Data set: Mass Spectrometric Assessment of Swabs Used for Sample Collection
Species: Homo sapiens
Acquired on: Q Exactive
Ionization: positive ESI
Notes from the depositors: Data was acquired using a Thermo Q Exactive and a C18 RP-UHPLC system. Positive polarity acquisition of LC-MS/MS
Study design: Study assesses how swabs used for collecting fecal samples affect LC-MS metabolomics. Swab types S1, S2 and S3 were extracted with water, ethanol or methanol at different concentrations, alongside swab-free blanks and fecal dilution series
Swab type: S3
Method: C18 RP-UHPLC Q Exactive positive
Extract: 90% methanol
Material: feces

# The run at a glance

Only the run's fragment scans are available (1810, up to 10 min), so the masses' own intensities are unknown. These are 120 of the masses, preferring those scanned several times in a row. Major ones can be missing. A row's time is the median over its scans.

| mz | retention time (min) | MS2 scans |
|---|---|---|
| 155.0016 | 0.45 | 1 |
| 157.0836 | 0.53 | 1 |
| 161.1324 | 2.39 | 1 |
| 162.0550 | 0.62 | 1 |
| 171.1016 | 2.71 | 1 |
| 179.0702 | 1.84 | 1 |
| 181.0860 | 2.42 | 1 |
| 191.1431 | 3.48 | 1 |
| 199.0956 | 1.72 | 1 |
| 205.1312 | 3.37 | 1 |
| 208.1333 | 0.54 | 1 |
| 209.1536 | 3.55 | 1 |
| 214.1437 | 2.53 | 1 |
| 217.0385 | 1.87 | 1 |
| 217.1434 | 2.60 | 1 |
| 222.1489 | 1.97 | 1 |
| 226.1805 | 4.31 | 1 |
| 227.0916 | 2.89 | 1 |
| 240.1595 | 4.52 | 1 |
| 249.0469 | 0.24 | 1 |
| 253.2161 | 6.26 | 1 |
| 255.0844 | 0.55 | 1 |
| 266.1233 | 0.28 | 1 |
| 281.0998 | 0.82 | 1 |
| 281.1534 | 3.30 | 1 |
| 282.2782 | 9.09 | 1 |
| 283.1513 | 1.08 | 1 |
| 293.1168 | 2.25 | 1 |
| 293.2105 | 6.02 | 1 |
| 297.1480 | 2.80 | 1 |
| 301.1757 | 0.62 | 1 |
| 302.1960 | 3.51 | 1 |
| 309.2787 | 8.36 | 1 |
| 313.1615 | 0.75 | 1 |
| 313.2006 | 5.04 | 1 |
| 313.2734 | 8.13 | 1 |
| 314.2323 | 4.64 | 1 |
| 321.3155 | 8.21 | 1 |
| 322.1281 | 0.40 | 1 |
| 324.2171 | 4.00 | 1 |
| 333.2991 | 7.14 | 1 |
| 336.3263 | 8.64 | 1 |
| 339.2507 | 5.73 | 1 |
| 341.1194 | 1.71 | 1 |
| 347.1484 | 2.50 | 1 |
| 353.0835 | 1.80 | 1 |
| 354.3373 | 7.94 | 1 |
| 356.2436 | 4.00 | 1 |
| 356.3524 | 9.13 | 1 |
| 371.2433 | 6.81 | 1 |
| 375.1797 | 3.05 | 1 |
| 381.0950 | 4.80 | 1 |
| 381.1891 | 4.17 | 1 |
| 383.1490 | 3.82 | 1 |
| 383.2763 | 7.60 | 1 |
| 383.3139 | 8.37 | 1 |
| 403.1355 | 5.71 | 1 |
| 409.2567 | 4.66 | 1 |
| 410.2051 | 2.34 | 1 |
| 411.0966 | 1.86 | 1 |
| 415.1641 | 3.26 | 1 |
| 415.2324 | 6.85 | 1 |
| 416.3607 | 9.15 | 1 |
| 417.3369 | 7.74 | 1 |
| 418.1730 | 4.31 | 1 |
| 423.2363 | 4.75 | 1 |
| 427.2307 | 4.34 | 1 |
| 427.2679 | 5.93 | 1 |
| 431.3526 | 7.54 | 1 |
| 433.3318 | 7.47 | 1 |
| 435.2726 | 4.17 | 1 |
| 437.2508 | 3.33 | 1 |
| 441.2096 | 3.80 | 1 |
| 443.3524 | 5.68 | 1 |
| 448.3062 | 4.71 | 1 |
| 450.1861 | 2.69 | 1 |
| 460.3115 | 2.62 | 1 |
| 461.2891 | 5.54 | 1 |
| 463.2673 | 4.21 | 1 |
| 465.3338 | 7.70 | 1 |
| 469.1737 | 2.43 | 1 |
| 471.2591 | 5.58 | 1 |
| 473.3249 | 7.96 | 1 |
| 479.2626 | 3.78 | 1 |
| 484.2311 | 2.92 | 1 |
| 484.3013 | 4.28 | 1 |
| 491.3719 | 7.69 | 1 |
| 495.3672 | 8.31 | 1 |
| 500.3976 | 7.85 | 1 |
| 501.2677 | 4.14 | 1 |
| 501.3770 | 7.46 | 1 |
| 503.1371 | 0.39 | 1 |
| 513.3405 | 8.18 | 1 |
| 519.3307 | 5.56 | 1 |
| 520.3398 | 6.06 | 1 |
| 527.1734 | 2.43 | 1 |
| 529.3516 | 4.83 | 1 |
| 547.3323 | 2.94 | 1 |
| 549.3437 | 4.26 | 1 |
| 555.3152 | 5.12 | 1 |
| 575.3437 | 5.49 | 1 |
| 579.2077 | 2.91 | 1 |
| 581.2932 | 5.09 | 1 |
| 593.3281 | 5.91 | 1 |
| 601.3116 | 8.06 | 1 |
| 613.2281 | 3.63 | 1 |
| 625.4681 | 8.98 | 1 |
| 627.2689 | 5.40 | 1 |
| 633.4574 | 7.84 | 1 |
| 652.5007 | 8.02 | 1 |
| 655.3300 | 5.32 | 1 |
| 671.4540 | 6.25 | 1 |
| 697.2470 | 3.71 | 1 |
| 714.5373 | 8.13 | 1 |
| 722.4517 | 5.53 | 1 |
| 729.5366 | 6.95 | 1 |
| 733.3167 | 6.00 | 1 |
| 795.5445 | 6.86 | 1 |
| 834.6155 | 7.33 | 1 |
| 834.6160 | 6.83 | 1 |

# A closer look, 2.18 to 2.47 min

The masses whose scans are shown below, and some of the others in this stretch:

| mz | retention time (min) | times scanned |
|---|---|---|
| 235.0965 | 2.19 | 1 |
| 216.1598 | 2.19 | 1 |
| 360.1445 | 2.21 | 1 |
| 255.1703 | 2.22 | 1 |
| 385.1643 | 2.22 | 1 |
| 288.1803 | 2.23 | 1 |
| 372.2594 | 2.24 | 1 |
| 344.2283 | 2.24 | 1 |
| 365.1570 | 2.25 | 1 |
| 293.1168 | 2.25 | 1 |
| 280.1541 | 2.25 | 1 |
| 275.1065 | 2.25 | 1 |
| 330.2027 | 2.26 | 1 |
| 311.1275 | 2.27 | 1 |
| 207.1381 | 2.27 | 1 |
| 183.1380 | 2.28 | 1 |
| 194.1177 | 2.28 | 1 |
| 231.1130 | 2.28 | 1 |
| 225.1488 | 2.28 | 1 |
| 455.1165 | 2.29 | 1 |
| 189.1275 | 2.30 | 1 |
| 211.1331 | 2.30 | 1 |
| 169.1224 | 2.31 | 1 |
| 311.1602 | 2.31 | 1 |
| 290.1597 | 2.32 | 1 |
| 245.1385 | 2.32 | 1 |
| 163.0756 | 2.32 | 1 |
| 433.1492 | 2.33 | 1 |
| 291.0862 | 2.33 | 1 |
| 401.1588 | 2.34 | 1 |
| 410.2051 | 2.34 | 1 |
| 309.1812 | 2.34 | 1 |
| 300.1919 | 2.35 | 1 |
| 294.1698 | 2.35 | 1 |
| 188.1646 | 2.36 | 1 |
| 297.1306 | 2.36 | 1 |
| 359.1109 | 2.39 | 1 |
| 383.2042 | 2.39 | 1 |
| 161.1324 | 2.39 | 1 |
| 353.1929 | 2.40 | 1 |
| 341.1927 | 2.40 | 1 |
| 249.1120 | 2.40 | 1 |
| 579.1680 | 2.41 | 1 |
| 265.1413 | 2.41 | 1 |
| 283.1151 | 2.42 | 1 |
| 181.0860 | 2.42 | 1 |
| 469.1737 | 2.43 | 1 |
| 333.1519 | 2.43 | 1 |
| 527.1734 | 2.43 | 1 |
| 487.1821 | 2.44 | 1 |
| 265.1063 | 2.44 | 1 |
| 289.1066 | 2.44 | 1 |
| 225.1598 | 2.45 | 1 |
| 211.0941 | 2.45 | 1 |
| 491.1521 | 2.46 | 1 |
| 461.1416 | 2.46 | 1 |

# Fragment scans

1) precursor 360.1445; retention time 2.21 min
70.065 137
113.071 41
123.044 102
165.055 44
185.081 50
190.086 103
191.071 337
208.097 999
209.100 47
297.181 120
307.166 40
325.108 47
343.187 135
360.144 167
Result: C19H22NO6+; most likely C19H21NO6 as [M+H]+. No structure assigned. (p = 0.93). Class: Flavonoids.
Peak assignments: m/z 70.065 C4H8N+; m/z 123.044 C7H7O2+; m/z 165.055 C9H9O3+ (loss of C10H13NO3); m/z 185.081 C9H13O4+ (loss of C10H9NO2); m/z 190.086 C11H12NO2+ (loss of C8H10O4); m/z 191.071 C11H11O3+ (loss of C8H11NO3); m/z 208.097 C11H14NO3+ (loss of C8H8O3); m/z 325.108 C19H17O5+ (loss of H2O + NH3); m/z 360.144 precursor
Structure candidates for C19H21NO6 [M+H]+, most likely first: Oc1ccc(C2Oc3cc(O)c(C4CCCN4)c(O)c3CC2O)cc1O (in silico) 0.12; Oc1ccc(C2Oc3c(c(O)cc(O)c3C3CCCN3)CC2O)cc1O (in silico) 0.03; not listed 0.85

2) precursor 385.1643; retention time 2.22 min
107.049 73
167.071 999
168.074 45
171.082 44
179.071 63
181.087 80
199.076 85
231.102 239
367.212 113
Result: C22H25O6+; most likely C22H24O6 as [M+H]+. No structure assigned. (p = 0.76).
Peak assignments: m/z 107.049 C7H7O+; m/z 167.071 C9H11O3+; m/z 171.082 C12H11O+; m/z 179.071 C10H11O3+; m/z 181.087 C10H13O3+; m/z 199.076 C13H11O2+ (loss of C9H14O4); m/z 231.102 C14H15O3+ (loss of C8H10O3)

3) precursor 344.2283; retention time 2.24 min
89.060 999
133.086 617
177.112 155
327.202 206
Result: Best structure, with high confidence: heptaethylene glycol, OCCOCCOCCOCCOCCOCCOCCO (C14H30O8, [M+NH4]+). (p = 0.96). Class: Organooxygen compounds.
Peak assignments: m/z 89.060 C4H9O2+ (piece *CCOCCO); m/z 177.112 C8H17O4+ (piece *CCOCCOCCOCCO); m/z 327.202 C14H31O8+ (loss of NH3)
Structure candidates for C14H30O8 [M+NH4]+, most likely first: heptaethylene glycol, OCCOCCOCCOCCOCCOCCOCCO 0.96; not listed 0.04

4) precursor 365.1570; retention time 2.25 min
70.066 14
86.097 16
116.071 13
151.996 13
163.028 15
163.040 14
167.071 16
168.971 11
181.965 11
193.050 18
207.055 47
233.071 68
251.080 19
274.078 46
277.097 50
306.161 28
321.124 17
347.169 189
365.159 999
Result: Elutes with scan 3, and together they fit one molecule, C14H30O8, as [M+NH4]+ there and [M+K]+ here. The ion is then C14H30KO8+.

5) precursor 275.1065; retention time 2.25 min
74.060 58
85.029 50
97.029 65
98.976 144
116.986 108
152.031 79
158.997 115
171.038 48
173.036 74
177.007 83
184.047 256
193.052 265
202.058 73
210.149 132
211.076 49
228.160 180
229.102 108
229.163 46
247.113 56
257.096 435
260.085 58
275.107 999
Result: Tentative composition C19H15O2+.

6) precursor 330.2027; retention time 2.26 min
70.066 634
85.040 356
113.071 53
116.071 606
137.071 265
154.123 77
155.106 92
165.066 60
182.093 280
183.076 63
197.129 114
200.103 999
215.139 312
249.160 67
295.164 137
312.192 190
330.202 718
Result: The ion is C15H28N3O5+. (p = 0.98). Class: Carboxylic acids and derivatives.
Peak assignments: m/z 70.066 C4H8N+; m/z 85.040 C3H5N2O+; m/z 113.071 C5H9N2O+; m/z 116.071 C5H10NO2+; m/z 137.071 C7H9N2O+ (loss of C8H19NO4); m/z 154.123 C9H16NO+ (loss of C6H12N2O4); m/z 155.106 C9H15O2+ (loss of C6H13N3O3); m/z 165.066 C8H9N2O2+; m/z 182.093 C8H12N3O2+ (loss of C7H16O3); m/z 183.076 C8H11N2O3+ (loss of C7H17NO2); m/z 197.129 C10H17N2O2+ (loss of C5H11NO3); m/z 200.103 C8H14N3O3+ (loss of C7H14O2); m/z 215.139 C10H19N2O3+ (loss of C5H9NO2); m/z 249.160 C14H21N2O2+; m/z 312.192 C15H26N3O4+ (loss of H2O); m/z 330.202 precursor

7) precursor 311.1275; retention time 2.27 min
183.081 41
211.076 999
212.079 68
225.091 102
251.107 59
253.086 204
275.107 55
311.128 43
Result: The ion is C19H19O4+. This scan alone may not settle the call. (p = 0.92).
Peak assignments: m/z 183.081 C13H11O+ (loss of C6H8O3); m/z 211.076 C14H11O2+ (loss of C5H8O2); m/z 225.091 C15H13O2+ (loss of C4H6O2); m/z 251.107 C17H15O2+ (loss of C2H4O2); m/z 253.086 C16H13O3+ (loss of C3H6O); m/z 275.107 C19H15O2+ (loss of 2 H2O); m/z 311.128 precursor

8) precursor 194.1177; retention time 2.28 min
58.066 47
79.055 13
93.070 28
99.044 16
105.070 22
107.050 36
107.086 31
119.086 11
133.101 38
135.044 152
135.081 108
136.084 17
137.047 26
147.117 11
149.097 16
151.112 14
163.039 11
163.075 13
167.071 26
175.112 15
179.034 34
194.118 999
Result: C11H16NO2+; most likely C11H15NO2 as [M+H]+. No structure assigned. (p = 0.85).
Peak assignments: m/z 58.066 C3H8N+ (loss of C8H8O2); m/z 79.055 C6H7+ (loss of C5H9NO2); m/z 93.070 C7H9+ (loss of C4H7NO2); m/z 99.044 C5H7O2+ (loss of C6H9N); m/z 105.070 C8H9+ (loss of C3H7NO2); m/z 107.050 C7H7O+ (loss of C4H9NO); m/z 107.086 C8H11+ (loss of C3H5NO2); m/z 119.086 C9H11+ (loss of C2H5NO2); m/z 135.044 C8H7O2+ (loss of C3H9N); m/z 135.081 C9H11O+ (loss of C2H5NO); m/z 149.097 C10H13O+ (loss of CH3NO); m/z 151.112 C10H15O+ (loss of HNCO); m/z 163.075 C10H11O2+ (loss of CH5N); m/z 194.118 precursor
Structure candidates for C11H15NO2 [M+H]+, most likely first: 3,4-Methylenedioxy-N-methylamphetamine (MDMA), CNC(C)Cc1ccc2c(c1)OCO2 0.14; not listed 0.86

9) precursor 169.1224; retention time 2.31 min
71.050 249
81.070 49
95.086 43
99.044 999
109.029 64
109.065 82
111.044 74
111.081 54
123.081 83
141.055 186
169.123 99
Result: The ion is C10H17O2+. (p = 1.00).
Peak assignments: m/z 71.050 C4H7O+ (loss of C6H10O); m/z 81.070 C6H9+ (loss of C4H8O2); m/z 95.086 C7H11+ (loss of C3H6O2); m/z 99.044 C5H7O2+ (loss of C5H10); m/z 109.065 C7H9O+ (loss of C3H8O); m/z 111.044 C6H7O2+ (loss of C4H10); m/z 111.081 C7H11O+ (loss of C3H6O); m/z 123.081 C8H11O+ (loss of C2H6O); m/z 169.123 precursor

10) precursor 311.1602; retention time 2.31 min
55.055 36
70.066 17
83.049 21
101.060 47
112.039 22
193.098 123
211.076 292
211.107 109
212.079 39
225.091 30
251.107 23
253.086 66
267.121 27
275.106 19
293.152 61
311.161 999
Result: By mass alone: 112.039 C5H6NO2+, 101.060 C5H9O2+, 83.049 C5H7O+, 70.066 C4H8N+, 55.055 C4H7+.

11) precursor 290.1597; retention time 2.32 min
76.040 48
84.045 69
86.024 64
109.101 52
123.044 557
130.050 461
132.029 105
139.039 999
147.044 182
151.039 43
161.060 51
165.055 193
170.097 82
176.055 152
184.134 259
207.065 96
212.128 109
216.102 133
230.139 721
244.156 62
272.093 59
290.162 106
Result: C13H24NO6+; most likely C13H23NO6 as [M+H]+. No structure assigned. (p = 0.97). Class: Carboxylic acids and derivatives.
Peak assignments: m/z 76.040 C2H6NO2+; m/z 84.045 C4H6NO+; m/z 86.024 C3H4NO2+; m/z 109.101 C8H13+ (loss of C5H11NO6); m/z 123.044 C7H7O2+; m/z 130.050 C5H8NO3+ (loss of C8H16O3); m/z 132.029 C4H6NO4+ (loss of C9H18O2); m/z 139.039 C7H7O3+; m/z 147.044 C9H7O2+; m/z 151.039 C8H7O3+; m/z 161.060 C10H9O2+; m/z 170.097 C12H12N+; m/z 176.055 C6H10NO5+ (loss of C7H14O); m/z 184.134 C10H18NO2+ (loss of C3H6O4); m/z 212.128 C11H18NO3+ (loss of C2H6O3); m/z 230.139 C11H20NO4+ (loss of C2H4O2); m/z 290.162 precursor

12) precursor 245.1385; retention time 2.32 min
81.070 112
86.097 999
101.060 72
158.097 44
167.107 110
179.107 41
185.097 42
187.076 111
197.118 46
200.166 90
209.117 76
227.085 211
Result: By mass alone: 167.107 C10H15O2+, 101.060 C5H9O2+, 86.097 C5H12N+, 81.070 C6H9+. Commonly read as 86.097 (leucine or isoleucine immonium), though other structures fit.

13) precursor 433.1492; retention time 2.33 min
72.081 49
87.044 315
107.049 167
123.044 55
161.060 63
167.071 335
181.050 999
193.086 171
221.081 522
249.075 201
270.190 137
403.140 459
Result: C22H25O9+; most likely C22H24O9 as [M+H]+. No structure assigned. (p = 0.83).
Peak assignments: m/z 87.044 C4H7O2+; m/z 107.049 C7H7O+; m/z 123.044 C7H7O2+; m/z 161.060 C10H9O2+; m/z 167.071 C9H11O3+; m/z 181.050 C9H9O4+; m/z 193.086 C11H13O3+; m/z 221.081 C12H13O4+; m/z 249.075 C13H13O5+ (loss of C9H12O4); m/z 403.140 C21H23O8+ (loss of CH2O)
Structure candidates for C22H24O9 [M+H]+, most likely first: C=C(C(=O)c1cc(OC)c(O)c(OC)c1)C(CO)C(=O)c1cc(OC)c(O)c(OC)c1 0.18; COc1cc(C2OC(=O)C3C(c4cc(OC)c(O)c(OC)c4)OCC23)cc(OC)c1O (in silico) 0.09; not listed 0.73

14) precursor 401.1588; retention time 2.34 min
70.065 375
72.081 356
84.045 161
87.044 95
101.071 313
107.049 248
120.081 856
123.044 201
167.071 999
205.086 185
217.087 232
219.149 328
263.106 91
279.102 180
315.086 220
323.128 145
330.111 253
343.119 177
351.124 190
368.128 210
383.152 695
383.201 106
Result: By mass alone: 123.044 C7H7O2+, 120.081 C8H10N+, 107.049 C7H7O+, 101.071 C4H9N2O+, 87.044 C4H7O2+, 84.045 C4H6NO+, 72.081 C4H10N+, 70.065 C4H8N+. Commonly read as 120.081 (phenylalanine immonium), 84.045 (glutamate or glutamine fragment), 70.065 (proline immonium), though other structures fit.

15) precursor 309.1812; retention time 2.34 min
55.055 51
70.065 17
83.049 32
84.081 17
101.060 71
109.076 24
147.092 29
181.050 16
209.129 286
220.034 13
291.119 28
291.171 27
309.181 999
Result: Tentative composition C16H25N2O4+. (p = 0.58).
Peak assignments: m/z 55.055 C4H7+; m/z 70.065 C4H8N+; m/z 83.049 C5H7O+; m/z 84.081 C5H10N+; m/z 101.060 C5H9O2+; m/z 109.076 C6H9N2+; m/z 147.092 C9H11N2+ (loss of C7H14O4); m/z 181.050 C9H9O4+ (loss of C7H16N2); m/z 209.129 C11H17N2O2+ (loss of C5H8O2); m/z 291.171 C16H23N2O3+ (loss of H2O); m/z 309.181 precursor

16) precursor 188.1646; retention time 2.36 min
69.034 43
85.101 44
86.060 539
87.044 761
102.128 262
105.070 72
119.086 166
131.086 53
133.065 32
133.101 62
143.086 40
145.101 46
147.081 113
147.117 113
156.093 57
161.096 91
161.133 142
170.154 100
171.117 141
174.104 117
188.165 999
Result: C10H22NO2+; most likely C10H21NO2 as [M+H]+. No structure assigned. This scan alone may not settle the call. (p = 0.91).
Peak assignments: m/z 69.034 C4H5O+; m/z 85.101 C6H13+ (loss of C4H9NO2); m/z 86.060 C4H8NO+ (loss of C6H14O); m/z 87.044 C4H7O2+ (loss of C6H15N); m/z 102.128 C6H16N+ (loss of C4H6O2); m/z 170.154 C10H20NO+ (loss of H2O); m/z 188.165 precursor

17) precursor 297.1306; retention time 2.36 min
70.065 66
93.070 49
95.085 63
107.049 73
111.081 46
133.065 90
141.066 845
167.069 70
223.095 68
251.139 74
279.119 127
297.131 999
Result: Tentative composition C13H22NaO6+. This scan alone may not settle the call.

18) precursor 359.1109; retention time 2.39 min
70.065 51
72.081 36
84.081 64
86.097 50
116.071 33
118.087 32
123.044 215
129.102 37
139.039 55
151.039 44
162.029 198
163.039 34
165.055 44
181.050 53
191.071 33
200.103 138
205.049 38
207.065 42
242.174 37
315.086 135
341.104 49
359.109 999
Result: By mass alone: 139.039 C7H7O3+, 129.102 C6H13N2O+, 123.044 C7H7O2+, 116.071 C5H10NO2+, 86.097 C5H12N+, 84.081 C5H10N+, 72.081 C4H10N+, 70.065 C4H8N+. Commonly read as 86.097 (leucine or isoleucine immonium), 84.081 (lysine or pipecolate immonium), 70.065 (proline immonium), though other structures fit.

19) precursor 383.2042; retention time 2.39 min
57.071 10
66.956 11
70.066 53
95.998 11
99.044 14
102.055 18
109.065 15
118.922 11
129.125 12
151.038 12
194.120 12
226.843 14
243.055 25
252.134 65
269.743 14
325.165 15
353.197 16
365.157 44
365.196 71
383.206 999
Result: By mass alone: 109.065 C7H9O+, 102.055 C4H8NO2+, 99.044 C5H7O2+, 70.066 C4H8N+. Commonly read as 70.066 (proline immonium), though other structures fit.

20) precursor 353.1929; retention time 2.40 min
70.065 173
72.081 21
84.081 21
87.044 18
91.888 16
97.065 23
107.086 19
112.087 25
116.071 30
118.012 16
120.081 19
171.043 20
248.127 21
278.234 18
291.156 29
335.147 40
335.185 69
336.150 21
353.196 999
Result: By mass alone: 120.081 C8H10N+, 116.071 C5H10NO2+, 112.087 C5H10N3+, 107.086 C8H11+, 97.065 C6H9O+, 87.044 C4H7O2+, 84.081 C5H10N+, 72.081 C4H10N+, 70.065 C4H8N+. Commonly read as 70.065 (proline immonium), though other structures fit.

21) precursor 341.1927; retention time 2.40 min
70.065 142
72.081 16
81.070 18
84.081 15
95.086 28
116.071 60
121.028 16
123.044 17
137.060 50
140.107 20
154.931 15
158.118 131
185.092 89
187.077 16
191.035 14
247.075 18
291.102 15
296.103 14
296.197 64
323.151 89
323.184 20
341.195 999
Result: By mass alone: 158.118 C8H16NO2+, 140.107 C8H14NO+, 116.071 C5H10NO2+, 95.086 C7H11+, 84.081 C5H10N+, 81.070 C6H9+, 72.081 C4H10N+, 70.065 C4H8N+. Commonly read as 70.065 (proline immonium), though other structures fit.

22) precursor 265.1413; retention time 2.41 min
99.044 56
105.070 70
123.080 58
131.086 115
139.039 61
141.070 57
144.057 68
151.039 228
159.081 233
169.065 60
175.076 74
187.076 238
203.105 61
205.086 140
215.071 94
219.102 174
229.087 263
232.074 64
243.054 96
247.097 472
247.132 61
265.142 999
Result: The ion is C13H22NaO4+. Another ion of the same compound would help confirm this.

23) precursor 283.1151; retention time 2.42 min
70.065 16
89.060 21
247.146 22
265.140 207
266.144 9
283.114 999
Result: The ion is C12H20NaO6+. Another ion of the same compound would help confirm this.

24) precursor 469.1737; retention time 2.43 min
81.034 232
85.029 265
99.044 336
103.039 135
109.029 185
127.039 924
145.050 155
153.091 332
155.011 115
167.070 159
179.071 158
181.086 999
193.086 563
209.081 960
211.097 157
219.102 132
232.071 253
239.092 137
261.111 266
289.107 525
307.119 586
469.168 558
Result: Candidate ion formulas, none certain: C19H33O11S+, score 0.54. Top candidate: [M+H]+ of C19H32O11S. Under C19H33O11S+: fragments: 307.119 C16H19O6+, 289.107 C16H17O5+, 239.092 C12H15O5+, 219.102 C13H15O3+, 211.097 C11H15O4+, 209.081 C11H13O4+, 193.086 C11H13O3+, 181.086 C10H13O3+, 179.071 C10H11O3+, 167.070 C9H11O3+, 153.091 C9H13O2+, 145.050 C6H9O4+, 127.039 C6H7O3+, 109.029 C6H5O2+, 103.039 C4H7O3+, 99.044 C5H7O2+, 85.029 C4H5O2+, 81.034 C5H5O+.

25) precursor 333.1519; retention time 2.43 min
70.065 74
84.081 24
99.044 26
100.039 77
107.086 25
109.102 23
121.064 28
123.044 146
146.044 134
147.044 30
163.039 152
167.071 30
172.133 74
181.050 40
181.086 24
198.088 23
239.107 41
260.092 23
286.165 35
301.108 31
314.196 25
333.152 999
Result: By mass alone: 167.071 C9H11O3+, 123.044 C7H7O2+, 109.102 C8H13+, 107.086 C8H11+, 100.039 C4H6NO2+, 99.044 C5H7O2+, 84.081 C5H10N+, 70.065 C4H8N+. Commonly read as 84.081 (lysine or pipecolate immonium), 70.065 (proline immonium), though other structures fit.

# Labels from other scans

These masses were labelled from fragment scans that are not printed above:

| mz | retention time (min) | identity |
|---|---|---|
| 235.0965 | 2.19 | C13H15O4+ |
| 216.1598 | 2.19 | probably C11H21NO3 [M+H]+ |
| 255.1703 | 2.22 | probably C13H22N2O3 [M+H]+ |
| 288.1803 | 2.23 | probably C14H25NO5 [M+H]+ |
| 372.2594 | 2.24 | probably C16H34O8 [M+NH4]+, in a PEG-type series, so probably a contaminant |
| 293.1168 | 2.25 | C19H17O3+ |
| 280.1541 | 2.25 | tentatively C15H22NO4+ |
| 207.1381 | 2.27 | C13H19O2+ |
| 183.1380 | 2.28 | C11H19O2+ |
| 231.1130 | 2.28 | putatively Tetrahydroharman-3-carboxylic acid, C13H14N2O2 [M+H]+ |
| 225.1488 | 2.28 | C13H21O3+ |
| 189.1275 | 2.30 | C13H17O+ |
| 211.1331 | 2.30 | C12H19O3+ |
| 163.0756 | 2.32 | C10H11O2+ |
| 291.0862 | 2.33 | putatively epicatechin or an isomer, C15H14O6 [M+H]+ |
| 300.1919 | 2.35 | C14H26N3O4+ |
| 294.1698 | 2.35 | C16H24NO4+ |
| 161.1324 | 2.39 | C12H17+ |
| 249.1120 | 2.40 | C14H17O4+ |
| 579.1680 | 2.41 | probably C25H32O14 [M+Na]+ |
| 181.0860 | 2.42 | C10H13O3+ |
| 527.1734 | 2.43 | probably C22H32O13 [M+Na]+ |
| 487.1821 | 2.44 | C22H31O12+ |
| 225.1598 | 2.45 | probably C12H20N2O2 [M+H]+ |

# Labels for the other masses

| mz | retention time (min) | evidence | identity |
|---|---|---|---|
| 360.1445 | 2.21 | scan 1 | probably C19H21NO6 [M+H]+ |
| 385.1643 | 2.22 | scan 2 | probably C22H24O6 [M+H]+ |
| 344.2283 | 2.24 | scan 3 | heptaethylene glycol, C14H30O8 [M+NH4]+, usually a lab contaminant |
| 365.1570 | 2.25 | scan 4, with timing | probably [M+K]+ of the molecule that gives 344.2283 (heptaethylene glycol), usually a lab contaminant |
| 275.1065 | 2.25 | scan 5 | tentatively C19H15O2+ |
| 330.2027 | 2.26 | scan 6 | C15H28N3O5+ |
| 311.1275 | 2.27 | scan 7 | probably C19H19O4+ |
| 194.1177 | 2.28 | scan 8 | probably C11H15NO2 [M+H]+ |
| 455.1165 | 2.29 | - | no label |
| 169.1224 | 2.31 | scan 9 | C10H17O2+ |
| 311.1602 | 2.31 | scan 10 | no label |
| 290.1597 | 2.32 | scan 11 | probably C13H23NO6 [M+H]+ |
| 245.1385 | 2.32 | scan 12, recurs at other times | no label (perhaps background, or a peak's tail) |
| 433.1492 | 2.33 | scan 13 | probably C22H24O9 [M+H]+ |
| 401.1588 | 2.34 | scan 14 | no label |
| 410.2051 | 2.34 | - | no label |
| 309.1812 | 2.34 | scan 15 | tentatively C16H25N2O4+ |
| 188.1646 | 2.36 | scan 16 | probably C10H21NO2 [M+H]+ |
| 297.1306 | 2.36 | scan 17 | tentatively C13H22NaO6+ |
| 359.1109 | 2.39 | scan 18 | no label |
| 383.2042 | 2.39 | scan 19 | no label |
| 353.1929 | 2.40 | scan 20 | no label |
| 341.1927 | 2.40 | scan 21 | no label |
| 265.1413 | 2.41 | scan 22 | probably C13H22NaO4+ |
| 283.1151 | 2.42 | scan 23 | probably C12H20NaO6+ |
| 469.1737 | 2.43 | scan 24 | no label |
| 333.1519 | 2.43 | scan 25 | no label |
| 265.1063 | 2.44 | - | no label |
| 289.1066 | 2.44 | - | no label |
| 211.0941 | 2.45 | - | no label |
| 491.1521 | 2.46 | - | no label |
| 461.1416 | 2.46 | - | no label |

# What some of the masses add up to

- At 2.24 min, 2 masses probably come from one molecule, heptaethylene glycol (C14H30O8), usually a lab contaminant: 344.2283 [M+NH4]+ and 365.1570 [M+K]+.